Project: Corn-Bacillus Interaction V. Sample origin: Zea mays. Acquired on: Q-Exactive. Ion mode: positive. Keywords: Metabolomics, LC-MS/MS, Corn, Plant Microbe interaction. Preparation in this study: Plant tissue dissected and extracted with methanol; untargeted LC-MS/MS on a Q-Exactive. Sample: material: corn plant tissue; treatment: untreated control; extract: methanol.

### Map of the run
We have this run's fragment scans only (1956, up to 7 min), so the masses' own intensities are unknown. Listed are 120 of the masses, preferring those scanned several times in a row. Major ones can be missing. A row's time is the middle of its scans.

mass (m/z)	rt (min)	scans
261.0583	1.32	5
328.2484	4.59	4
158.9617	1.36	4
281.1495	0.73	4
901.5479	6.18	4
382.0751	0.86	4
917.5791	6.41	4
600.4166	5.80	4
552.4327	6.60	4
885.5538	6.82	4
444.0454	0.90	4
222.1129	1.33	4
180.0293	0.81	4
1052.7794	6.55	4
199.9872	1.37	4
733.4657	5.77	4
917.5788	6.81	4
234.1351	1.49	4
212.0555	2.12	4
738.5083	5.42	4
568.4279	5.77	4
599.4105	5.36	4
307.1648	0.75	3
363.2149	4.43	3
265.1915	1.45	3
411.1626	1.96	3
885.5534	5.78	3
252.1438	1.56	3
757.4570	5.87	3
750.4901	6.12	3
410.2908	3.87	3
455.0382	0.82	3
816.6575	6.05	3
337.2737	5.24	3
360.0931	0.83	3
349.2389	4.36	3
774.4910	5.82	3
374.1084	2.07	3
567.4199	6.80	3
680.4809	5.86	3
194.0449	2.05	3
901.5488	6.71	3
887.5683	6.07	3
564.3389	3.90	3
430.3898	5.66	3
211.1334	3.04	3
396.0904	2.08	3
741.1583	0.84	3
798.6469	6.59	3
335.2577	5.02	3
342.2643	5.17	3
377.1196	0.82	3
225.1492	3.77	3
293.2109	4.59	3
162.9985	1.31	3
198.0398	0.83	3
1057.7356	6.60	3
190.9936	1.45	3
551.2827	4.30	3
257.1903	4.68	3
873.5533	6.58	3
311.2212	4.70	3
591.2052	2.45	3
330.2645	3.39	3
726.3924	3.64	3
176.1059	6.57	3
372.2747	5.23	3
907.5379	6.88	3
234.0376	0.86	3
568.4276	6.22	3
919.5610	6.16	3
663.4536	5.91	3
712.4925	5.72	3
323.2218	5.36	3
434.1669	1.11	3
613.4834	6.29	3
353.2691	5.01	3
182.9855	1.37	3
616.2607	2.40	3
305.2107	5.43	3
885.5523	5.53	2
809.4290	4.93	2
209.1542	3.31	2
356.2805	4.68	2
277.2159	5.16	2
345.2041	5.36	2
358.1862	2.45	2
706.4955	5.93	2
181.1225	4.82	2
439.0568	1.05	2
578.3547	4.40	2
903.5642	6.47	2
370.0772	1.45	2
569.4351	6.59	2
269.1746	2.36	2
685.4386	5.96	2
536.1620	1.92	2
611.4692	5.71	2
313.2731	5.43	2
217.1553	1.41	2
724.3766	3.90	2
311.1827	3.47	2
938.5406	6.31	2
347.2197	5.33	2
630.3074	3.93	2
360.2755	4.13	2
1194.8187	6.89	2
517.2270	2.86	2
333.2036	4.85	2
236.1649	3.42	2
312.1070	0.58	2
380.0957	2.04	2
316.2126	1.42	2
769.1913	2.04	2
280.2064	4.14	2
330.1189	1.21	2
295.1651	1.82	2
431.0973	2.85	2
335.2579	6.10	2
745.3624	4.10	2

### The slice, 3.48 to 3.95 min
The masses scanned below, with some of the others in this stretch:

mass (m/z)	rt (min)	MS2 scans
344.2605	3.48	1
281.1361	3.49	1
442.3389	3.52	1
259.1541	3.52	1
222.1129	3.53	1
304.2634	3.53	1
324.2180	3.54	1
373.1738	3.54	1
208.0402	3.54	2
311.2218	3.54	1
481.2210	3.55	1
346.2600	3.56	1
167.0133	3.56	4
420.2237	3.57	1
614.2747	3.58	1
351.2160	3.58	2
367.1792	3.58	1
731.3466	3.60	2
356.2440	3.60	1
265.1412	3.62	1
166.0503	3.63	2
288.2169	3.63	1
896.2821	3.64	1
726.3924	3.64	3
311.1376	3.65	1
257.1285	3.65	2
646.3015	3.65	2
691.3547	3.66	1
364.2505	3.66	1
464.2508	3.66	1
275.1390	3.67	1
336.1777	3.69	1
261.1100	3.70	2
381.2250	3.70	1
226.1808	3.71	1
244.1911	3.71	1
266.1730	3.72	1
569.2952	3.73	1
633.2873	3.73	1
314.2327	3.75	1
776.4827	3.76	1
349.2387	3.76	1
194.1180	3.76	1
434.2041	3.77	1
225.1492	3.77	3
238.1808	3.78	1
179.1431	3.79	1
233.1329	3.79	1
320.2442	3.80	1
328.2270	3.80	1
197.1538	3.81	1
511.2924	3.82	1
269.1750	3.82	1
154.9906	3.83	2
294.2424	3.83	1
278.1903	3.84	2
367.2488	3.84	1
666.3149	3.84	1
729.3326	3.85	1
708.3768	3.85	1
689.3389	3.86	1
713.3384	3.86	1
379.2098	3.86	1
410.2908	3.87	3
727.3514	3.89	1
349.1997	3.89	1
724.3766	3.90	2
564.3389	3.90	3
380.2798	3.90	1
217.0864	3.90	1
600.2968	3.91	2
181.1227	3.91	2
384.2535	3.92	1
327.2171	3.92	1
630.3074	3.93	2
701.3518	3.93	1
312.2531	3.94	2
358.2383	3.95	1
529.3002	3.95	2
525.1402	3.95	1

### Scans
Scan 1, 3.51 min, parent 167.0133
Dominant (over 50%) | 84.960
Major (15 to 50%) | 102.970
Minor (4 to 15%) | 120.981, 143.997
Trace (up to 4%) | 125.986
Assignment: Likely inorganic or metal-containing ion. Confidence 0.80.

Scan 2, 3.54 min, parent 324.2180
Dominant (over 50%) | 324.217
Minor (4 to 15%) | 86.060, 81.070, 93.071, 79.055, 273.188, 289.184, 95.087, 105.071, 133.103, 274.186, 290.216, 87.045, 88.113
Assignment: Tentative composition C18H30NO4+. This scan alone may not settle the call.

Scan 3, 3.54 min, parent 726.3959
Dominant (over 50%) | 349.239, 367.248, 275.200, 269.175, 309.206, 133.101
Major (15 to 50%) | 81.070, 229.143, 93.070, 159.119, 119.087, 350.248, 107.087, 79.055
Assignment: Tentative composition C33H60NO16+. Confidence 0.59.
Assigned peaks: 79.055 = C6H7+; 81.070 = C6H9+; 93.070 = C7H9+; 229.143 = C12H21O4+; 269.175 = C15H25O4+; 275.200 = C18H27O2+; 309.206 = C18H29O4+; 349.239 = C21H33O4+; 350.248 = C24H32NO+; 367.248 = C21H35O5+

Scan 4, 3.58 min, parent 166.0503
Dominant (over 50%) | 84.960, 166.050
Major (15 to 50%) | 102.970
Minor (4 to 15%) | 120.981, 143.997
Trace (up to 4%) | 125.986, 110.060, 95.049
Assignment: Likely calcium adduct ion: CaC2H12N3O3+. Confidence 0.59.

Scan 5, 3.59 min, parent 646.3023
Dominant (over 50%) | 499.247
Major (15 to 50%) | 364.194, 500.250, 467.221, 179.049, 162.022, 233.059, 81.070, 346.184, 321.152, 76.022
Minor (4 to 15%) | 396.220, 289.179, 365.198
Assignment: Fragments with one fitting formula: 81.070 C6H9+. No confident formula. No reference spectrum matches.

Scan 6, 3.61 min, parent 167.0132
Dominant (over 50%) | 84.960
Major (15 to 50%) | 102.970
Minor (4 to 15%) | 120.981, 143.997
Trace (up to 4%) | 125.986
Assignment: Likely inorganic or metal-containing ion. Confidence 0.80.

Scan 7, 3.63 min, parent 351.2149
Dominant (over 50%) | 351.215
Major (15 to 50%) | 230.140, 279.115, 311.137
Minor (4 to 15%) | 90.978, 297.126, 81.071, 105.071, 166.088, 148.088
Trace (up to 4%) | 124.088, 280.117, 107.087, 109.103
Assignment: Tentative composition C20H31O5+. This scan alone may not settle the call.

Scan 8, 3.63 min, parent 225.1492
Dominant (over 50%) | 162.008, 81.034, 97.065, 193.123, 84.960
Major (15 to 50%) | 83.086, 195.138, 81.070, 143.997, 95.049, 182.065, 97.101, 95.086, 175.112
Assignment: Ion C13H21O3+, likely [M+H]+ of C13H20O3; structure open. Confidence 0.96.
Assigned peaks: 81.034 = C5H5O+; 81.070 = C6H9+; 83.086 = C6H11+; 95.049 = C6H7O+; 95.086 = C7H11+; 97.065 = C6H9O+; 97.101 = C7H13+; 175.112 = C12H15O+; 193.123 = C12H17O2+ loss of CH4O; 195.138 = C12H19O2+ loss of CH2O
Candidates for C13H20O3 [M+H]+, with the chance of each: methyl 8-(furan-2-yl)octanoate, COC(=O)CCCCCCCc1ccco1 35%; not listed 65%

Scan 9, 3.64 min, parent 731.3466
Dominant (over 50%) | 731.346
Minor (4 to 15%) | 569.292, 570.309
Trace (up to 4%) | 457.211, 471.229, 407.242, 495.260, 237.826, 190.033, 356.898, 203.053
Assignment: Ion C33H56NaO16+, likely [M+Na]+ of C33H56O16; structure open. This ion alone may not settle the call. Confidence 0.79.
Assigned peaks: 203.053 = C6H12NaO6+; 495.260 = C26H39O9+; 569.292 = C27H46NaO11+; 731.346 = C33H56NaO16+ (precursor)

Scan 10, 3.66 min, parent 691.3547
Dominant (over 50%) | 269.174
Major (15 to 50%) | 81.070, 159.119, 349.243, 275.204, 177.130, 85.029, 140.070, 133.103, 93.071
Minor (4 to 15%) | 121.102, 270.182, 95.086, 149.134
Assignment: Ion C33H55O15+, likely [M+H]+ of C33H54O15; structure open. This scan alone may not settle the call. Confidence 0.85.
Assigned peaks: 81.070 = C6H9+; 85.029 = C4H5O2+; 93.071 = C7H9+; 95.086 = C7H11+; 269.174 = C15H25O4+

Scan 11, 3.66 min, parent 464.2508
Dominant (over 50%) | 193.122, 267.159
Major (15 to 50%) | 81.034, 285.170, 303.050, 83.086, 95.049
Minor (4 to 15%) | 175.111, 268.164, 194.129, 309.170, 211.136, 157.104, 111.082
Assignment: Ion C21H38NO10+, likely [M+NH4]+ of C21H34O10; structure open. Confidence 0.96.
Assigned peaks: 81.034 = C5H5O+; 83.086 = C6H11+; 95.049 = C6H7O+; 175.111 = C12H15O+; 193.122 = C12H17O2+; 267.159 = C15H23O4+; 285.170 = C15H25O5+

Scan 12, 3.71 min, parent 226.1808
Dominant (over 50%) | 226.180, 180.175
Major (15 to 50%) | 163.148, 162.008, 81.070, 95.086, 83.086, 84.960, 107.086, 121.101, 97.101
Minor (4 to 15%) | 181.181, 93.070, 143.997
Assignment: Ion formula C13H24NO2+; adduct and structure open. Confidence 1.00.
Assigned peaks: 81.070 = C6H9+; 83.086 = C6H11+; 93.070 = C7H9+; 95.086 = C7H11+; 97.101 = C7H13+; 107.086 = C8H11+; 163.148 = C12H19+ loss of CH5NO2; 180.175 = C12H22N+ loss of CH2O2; 226.180 = C13H24NO2+ (precursor)
Candidates, with the chance of each: 13-amino-13-oxotridecanoic acid, NC(=O)CCCCCCCCCCCC(=O)O as [M+H-H2O]+ (in silico) 7%; 12-cyanododecanoic acid, N#CCCCCCCCCCCCC(=O)O as [M+H]+ 4%; not listed 89%

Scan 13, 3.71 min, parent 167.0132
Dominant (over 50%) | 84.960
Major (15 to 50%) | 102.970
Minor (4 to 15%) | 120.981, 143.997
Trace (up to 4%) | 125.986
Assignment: Likely inorganic or metal-containing ion. Confidence 0.80.

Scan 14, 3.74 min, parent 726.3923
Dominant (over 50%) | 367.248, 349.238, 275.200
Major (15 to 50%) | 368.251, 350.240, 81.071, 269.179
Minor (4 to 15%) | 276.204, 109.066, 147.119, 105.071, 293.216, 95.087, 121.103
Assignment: Elutes with scan 9, and together they fit one molecule, C33H56O16, as [M+Na]+ there and [M+NH4]+ here. The ion is then C33H60NO16+.
Assigned peaks: 81.071 = C6H9+; 95.087 = C7H11+; 269.179 = C18H23NO+•; 275.200 = C18H27O2+; 349.238 = C21H33O4+; 367.248 = C21H35O5+

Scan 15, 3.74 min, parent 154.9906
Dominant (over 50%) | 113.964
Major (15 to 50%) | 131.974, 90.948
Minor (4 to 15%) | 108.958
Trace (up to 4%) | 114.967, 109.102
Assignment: Likely inorganic or metal-containing ion. Confidence 0.80.

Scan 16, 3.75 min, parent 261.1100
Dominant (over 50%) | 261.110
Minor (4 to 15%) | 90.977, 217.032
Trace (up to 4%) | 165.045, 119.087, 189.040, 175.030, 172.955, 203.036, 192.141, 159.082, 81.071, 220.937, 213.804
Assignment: Tentative composition C13H18NaO4+. This ion alone may not settle the call.

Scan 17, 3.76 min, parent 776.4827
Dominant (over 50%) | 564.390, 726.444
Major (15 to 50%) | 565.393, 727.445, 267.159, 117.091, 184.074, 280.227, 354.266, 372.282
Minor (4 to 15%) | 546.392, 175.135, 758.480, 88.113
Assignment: Fragments with one fitting formula: 117.091 C6H13O2+, 88.113 C5H14N+. No confident formula. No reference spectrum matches.

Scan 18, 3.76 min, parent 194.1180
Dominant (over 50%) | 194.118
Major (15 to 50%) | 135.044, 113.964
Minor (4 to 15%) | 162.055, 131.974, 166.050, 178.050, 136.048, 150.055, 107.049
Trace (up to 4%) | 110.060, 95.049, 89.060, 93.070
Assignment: Tentative composition C11H16NO2+.

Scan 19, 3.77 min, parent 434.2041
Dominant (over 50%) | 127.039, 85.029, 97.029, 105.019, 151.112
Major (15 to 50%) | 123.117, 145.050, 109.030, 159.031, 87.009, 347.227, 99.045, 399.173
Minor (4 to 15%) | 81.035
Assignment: Ion formula C19H32NO10+; adduct and structure open. Confidence 1.00.
Assigned peaks: 85.029 = C4H5O2+; 87.009 = C3H3O3+; 97.029 = C5H5O2+; 105.019 = C3H5O4+; 123.117 = C9H15+; 127.039 = C6H7O3+; 145.050 = C6H9O4+; 151.112 = C10H15O+; 159.031 = C9H5NO2+•

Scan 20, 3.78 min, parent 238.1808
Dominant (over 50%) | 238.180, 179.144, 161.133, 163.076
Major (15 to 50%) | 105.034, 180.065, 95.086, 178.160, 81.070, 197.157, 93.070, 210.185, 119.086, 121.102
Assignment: Tentative composition C14H24NO2+. This scan alone may not settle the call. Confidence 0.87.
Assigned peaks: 81.070 = C6H9+; 93.070 = C7H9+; 95.086 = C7H11+; 105.034 = C7H5O+; 119.086 = C9H11+; 161.133 = C12H17+ loss of C2H7NO2; 178.160 = C12H20N+ loss of C2H4O2; 179.144 = C12H19O+ loss of C2H5NO; 210.185 = C13H24NO+ loss of CO; 238.180 = C14H24NO2+ (precursor)

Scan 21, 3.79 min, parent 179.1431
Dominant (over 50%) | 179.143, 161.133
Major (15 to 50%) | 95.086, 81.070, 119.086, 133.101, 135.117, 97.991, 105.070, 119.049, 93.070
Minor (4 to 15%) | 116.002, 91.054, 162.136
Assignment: Ion C12H19O+, likely [M+H]+ of C12H18O; structure open. Confidence 0.83.
Assigned peaks: 81.070 = C6H9+ loss of C6H10O; 91.054 = C7H7+ loss of C5H12O; 93.070 = C7H9+ loss of C5H10O; 95.086 = C7H11+ loss of C5H8O; 105.070 = C8H9+ loss of C4H10O; 119.086 = C9H11+ loss of C3H8O; 135.117 = C10H15+ loss of C2H4O; 161.133 = C12H17+ loss of H2O; 179.143 = C12H19O+ (precursor)

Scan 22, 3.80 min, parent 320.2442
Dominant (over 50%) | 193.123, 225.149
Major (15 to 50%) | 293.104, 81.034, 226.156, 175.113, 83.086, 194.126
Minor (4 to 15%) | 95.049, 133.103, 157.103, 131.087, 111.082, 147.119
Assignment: Tentative composition C16H34NO5+. This spectrum alone may not be enough to confirm it. Confidence 0.69.
Assigned peaks: 81.034 = C5H5O+; 83.086 = C6H11+; 95.049 = C6H7O+; 175.113 = C12H15O+; 225.149 = C13H21O3+

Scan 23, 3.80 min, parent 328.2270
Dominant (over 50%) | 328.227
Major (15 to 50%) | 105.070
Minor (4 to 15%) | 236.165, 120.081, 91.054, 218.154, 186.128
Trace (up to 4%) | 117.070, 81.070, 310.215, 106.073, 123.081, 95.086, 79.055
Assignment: Formula C21H29NO2 ([M+H]+), rings plus double bonds: 8. No structure assigned.
Assigned peaks: 79.055 = C6H7+; 81.070 = C6H9+; 91.054 = C7H7+; 95.086 = C7H11+; 105.070 = C8H9+; 117.070 = C9H9+; 120.081 = C8H10N+; 123.081 = C8H11O+; 186.128 = C13H16N+; 218.154 = C14H20NO+; 236.165 = C14H22NO2+ loss of C7H8; 310.215 = C21H28NO+ loss of H2O; 328.227 = C21H30NO2+ (precursor)

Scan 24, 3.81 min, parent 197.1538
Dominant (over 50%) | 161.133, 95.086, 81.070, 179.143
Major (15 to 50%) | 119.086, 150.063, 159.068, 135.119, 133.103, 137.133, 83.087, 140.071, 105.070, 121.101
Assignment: Ion formula C12H21O2+; adduct and structure open. Confidence 1.00.
Assigned peaks: 81.070 = C6H9+; 83.087 = C6H11+; 95.086 = C7H11+; 105.070 = C8H9+; 119.086 = C9H11+; 137.133 = C10H17+ loss of C2H4O2; 161.133 = C12H17+ loss of 2 H2O; 179.143 = C12H19O+ loss of H2O

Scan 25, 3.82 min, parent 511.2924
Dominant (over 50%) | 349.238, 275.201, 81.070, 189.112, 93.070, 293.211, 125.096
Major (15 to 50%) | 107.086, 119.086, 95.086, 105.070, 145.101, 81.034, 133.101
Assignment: Tentative composition C28H39N4O5+. This ion alone may not settle the call. Confidence 0.75.
Assigned peaks: 81.034 = C5H5O+; 81.070 = C6H9+; 93.070 = C7H9+; 95.086 = C7H11+; 105.070 = C8H9+; 107.086 = C8H11+; 119.086 = C9H11+; 125.096 = C8H13O+; 145.101 = C11H13+; 189.112 = C9H17O4+; 275.201 = C18H27O2+; 293.211 = C18H29O3+

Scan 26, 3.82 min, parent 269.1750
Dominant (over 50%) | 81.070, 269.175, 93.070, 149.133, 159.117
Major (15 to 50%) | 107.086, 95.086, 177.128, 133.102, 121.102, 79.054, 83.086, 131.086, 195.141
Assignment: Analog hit: 1,4-dioxacyclohexadecane-5,16-dione | O=C1CCCCCCCCCCC(=O)OCCO1 | [M+H]+ | delta +12.0000 | +C. Formula C15H24O4, [M+H]+. The formula is firmer than the structure.
Assigned peaks: 79.054 = C6H7+; 81.070 = C6H9+; 83.086 = C6H11+; 93.070 = C7H9+; 95.086 = C7H11+; 107.086 = C8H11+; 131.086 = C10H11+; 149.133 = C11H17+; 159.117 = C12H15+; 177.128 = C12H17O+ loss of C3H8O3; 269.175 = C15H25O4+ (precursor)

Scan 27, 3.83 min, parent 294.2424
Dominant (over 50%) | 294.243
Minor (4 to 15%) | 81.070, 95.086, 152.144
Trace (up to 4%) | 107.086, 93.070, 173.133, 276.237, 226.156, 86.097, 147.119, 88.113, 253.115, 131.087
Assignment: Ion formula C18H32NO2+; adduct and structure open. Confidence 0.97.
Assigned peaks: 81.070 = C6H9+; 86.097 = C5H12N+; 88.113 = C5H14N+; 93.070 = C7H9+; 95.086 = C7H11+; 107.086 = C8H11+; 152.144 = C10H18N+; 294.243 = C18H32NO2+ (precursor)

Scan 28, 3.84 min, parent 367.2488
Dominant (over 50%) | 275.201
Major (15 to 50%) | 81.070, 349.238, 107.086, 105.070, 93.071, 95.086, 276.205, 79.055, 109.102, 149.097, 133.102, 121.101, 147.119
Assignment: A weak lead: MG 18:4;O, C21H34O5, [M+H]+. Confidence 0.68.
Assigned peaks: 79.055 = C6H7+; 81.070 = C6H9+; 95.086 = C7H11+; 105.070 = C8H9+; 107.086 = C8H11+; 109.102 = C8H13+; 149.097 = C10H13O+; 275.201 = C18H27O2+ loss of C3H8O3; 349.238 = C21H33O4+ loss of H2O

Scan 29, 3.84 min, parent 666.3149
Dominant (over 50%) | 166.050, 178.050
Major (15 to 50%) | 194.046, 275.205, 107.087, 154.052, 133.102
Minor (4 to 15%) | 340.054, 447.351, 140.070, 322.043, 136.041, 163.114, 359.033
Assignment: No confident formula. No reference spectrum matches.

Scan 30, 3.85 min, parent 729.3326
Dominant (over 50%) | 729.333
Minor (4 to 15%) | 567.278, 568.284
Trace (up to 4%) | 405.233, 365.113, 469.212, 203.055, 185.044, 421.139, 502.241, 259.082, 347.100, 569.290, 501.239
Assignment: Ion C33H54NaO16+, likely [M+Na]+ of C33H54O16; structure open. Confidence 0.81.
Assigned peaks: 185.044 = C8H9O5+; 203.055 = C8H11O6+; 259.082 = C11H15O7+; 567.278 = C27H44NaO11+; 729.333 = C33H54NaO16+ (precursor)

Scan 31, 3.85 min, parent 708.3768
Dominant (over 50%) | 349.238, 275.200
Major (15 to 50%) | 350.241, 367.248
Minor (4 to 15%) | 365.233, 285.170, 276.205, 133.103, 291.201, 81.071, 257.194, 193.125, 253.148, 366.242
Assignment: Ion C33H58NO15+, likely [M+NH4]+ of C33H54O15; structure open. Confidence 0.90.
Assigned peaks: 81.071 = C6H9+; 275.200 = C18H27O2+; 285.170 = C15H25O5+; 349.238 = C21H33O4+; 365.233 = C21H33O5+; 366.242 = C24H32NO2+; 367.248 = C21H35O5+
Candidates for C33H54O15 [M+NH4]+, with the chance of each: CCC=CCC1C(=O)C=CC1CCCCCCCC(=O)OC(CO)COC1OC(COC2OC(CO)C(O)C(O)C2O)C(O)C(O)C1O 11%; CCC=CCC1C(=O)C=CC1CCCCCCCC(=O)OCC(O)COC1OC(COC2OC(CO)C(O)C(O)C2O)C(O)C(O)C1O (in silico) 4%; not listed 85%

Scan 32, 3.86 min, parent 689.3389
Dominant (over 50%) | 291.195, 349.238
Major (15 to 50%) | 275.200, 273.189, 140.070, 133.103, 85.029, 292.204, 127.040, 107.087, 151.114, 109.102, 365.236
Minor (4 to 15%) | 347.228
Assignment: Fragments with one fitting formula: 109.102 C8H13+. No confident formula. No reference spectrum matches.

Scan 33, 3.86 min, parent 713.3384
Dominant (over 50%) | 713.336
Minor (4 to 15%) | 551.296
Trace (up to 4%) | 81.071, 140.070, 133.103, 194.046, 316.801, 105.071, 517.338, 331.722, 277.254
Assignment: Tentative composition C33H54NaO15+. This ion alone may not settle the call.

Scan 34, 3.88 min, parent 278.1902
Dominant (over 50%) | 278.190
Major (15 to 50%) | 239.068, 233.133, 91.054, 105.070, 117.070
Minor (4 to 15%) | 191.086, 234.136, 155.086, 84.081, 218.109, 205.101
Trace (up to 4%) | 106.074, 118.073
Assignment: Ion formula C20H24N+; adduct and structure open. Confidence 1.00.
Assigned peaks: 84.081 = C5H10N+; 91.054 = C7H7+; 105.070 = C8H9+; 117.070 = C9H9+; 155.086 = C12H11+; 191.086 = C15H11+ loss of C5H13N; 205.101 = C16H13+ loss of C4H11N; 218.109 = C17H14+•; 233.133 = C18H17+ loss of C2H7N; 278.190 = C20H24N+ (precursor)

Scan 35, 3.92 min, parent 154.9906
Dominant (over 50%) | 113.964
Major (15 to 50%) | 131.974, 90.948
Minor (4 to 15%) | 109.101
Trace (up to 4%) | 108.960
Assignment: Likely inorganic or metal-containing ion. Confidence 0.80.

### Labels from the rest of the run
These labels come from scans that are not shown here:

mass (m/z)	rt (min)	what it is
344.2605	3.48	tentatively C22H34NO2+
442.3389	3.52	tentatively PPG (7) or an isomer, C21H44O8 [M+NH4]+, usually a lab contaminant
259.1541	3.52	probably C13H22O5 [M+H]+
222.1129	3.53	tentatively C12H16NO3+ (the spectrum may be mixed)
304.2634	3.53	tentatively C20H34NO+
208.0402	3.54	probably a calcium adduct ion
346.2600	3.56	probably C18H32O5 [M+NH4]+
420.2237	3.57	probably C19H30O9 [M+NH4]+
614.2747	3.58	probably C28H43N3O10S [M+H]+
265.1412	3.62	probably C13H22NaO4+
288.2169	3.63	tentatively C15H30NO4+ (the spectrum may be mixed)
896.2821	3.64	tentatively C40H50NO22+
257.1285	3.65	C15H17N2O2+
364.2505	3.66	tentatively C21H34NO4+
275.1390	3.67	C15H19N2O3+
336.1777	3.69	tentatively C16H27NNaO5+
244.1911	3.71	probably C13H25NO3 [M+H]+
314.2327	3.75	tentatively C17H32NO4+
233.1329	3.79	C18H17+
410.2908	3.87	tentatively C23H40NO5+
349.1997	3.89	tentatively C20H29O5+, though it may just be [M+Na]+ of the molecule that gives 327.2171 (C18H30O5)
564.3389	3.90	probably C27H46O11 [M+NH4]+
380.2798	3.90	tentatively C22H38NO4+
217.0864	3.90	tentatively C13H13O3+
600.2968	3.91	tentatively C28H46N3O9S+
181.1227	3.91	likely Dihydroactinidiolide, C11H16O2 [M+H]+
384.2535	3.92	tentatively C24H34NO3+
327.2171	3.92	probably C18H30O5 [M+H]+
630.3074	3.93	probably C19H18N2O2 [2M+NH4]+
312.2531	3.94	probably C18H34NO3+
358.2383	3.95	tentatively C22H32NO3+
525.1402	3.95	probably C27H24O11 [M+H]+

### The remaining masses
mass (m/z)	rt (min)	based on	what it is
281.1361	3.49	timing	probably [M+Na]+ of the molecule that gives 259.1541 (C13H22O5)
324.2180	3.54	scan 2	tentatively C18H30NO4+
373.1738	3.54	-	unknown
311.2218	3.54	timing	probably [M+H-H2O]+ of the molecule that gives 346.2600 (C18H32O5)
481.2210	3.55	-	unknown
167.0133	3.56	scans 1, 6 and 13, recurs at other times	probably an inorganic or metal-containing ion (perhaps background, or a peak's tail)
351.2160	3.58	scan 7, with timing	tentatively C20H31O5+, though it may just be [M+Na]+ of the molecule that gives 346.2600 (C18H32O5)
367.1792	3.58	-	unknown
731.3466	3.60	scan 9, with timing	probably [M+Na]+ of the molecule that gives 726.3924 (C33H56O16)
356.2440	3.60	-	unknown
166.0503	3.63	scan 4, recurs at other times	probably a calcium adduct ion (perhaps background, or a peak's tail)
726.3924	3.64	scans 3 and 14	probably C33H56O16 [M+NH4]+
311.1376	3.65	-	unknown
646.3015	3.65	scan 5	unknown
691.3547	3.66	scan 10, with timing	probably [M+H-H2O]+ of the molecule that gives 726.3924 (C33H56O16)
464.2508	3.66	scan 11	probably C21H34O10 [M+NH4]+
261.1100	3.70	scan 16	tentatively C13H18NaO4+
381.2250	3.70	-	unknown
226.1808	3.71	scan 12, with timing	probably [M+H-H2O]+ of the molecule that gives 244.1911 (C13H25NO3)
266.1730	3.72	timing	probably [M+Na]+ of the molecule that gives 244.1911 (C13H25NO3)
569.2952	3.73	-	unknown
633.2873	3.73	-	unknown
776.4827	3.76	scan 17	unknown
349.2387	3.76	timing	probably [M+H-H2O]+ of the molecule that gives 367.2488 (tentatively MG 18:4;O)
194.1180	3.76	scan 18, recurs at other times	tentatively C11H16NO2+ (perhaps background, or a peak's tail)
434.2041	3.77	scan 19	C19H32NO10+
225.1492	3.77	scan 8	probably C13H20O3 [M+H]+
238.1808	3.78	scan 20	tentatively C14H24NO2+
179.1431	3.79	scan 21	probably C12H18O [M+H]+
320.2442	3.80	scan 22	tentatively C16H34NO5+
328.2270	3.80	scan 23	probably C21H29NO2 [M+H]+
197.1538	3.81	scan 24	C12H21O2+
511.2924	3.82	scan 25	tentatively C28H39N4O5+
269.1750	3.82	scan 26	probably C15H24O4 [M+H]+
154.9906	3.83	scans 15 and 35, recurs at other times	probably an inorganic or metal-containing ion (perhaps background, or a peak's tail)
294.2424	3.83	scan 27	C18H32NO2+
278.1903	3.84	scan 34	C20H24N+
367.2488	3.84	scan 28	tentatively MG 18:4;O, C21H34O5 [M+H]+
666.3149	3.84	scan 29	unknown
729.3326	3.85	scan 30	probably C33H54O16 [M+Na]+
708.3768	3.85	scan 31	probably C33H54O15 [M+NH4]+
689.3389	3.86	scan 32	unknown
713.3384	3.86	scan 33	tentatively C33H54NaO15+
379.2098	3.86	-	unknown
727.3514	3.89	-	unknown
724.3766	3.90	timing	probably [M+NH4]+ of the molecule that gives 729.3326 (C33H54O16)
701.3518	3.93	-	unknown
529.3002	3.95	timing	probably [M+H-H2O]+ of the molecule that gives 564.3389 (C27H46O11)

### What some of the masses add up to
- At 3.52 min, 2 masses probably come from one molecule, C13H22O5: 259.1541 [M+H]+ and 281.1361 [M+Na]+.
- At 3.56 min, 2 masses probably come from one molecule, C18H32O5: 346.2600 [M+NH4]+ and 311.2218 [M+H-H2O]+.
- At 3.64 min, 3 masses probably come from one molecule, C33H56O16: 726.3924 [M+NH4]+, 731.3466 [M+Na]+ and 691.3547 [M+H-H2O]+.
- At 3.71 min, 3 masses probably come from one molecule, C13H25NO3: 244.1911 [M+H]+, 266.1730 [M+Na]+ and 226.1808 [M+H-H2O]+.
- At 3.84 min, 2 masses probably come from one molecule, tentatively MG 18:4;O (C21H34O5): 367.2488 [M+H]+ and 349.2387 [M+H-H2O]+.
- At 3.85 min, 2 masses probably come from one molecule, C33H54O16: 729.3326 [M+Na]+ and 724.3766 [M+NH4]+.
- At 3.90 min, 2 masses probably come from one molecule, C27H46O11: 564.3389 [M+NH4]+ and 529.3002 [M+H-H2O]+.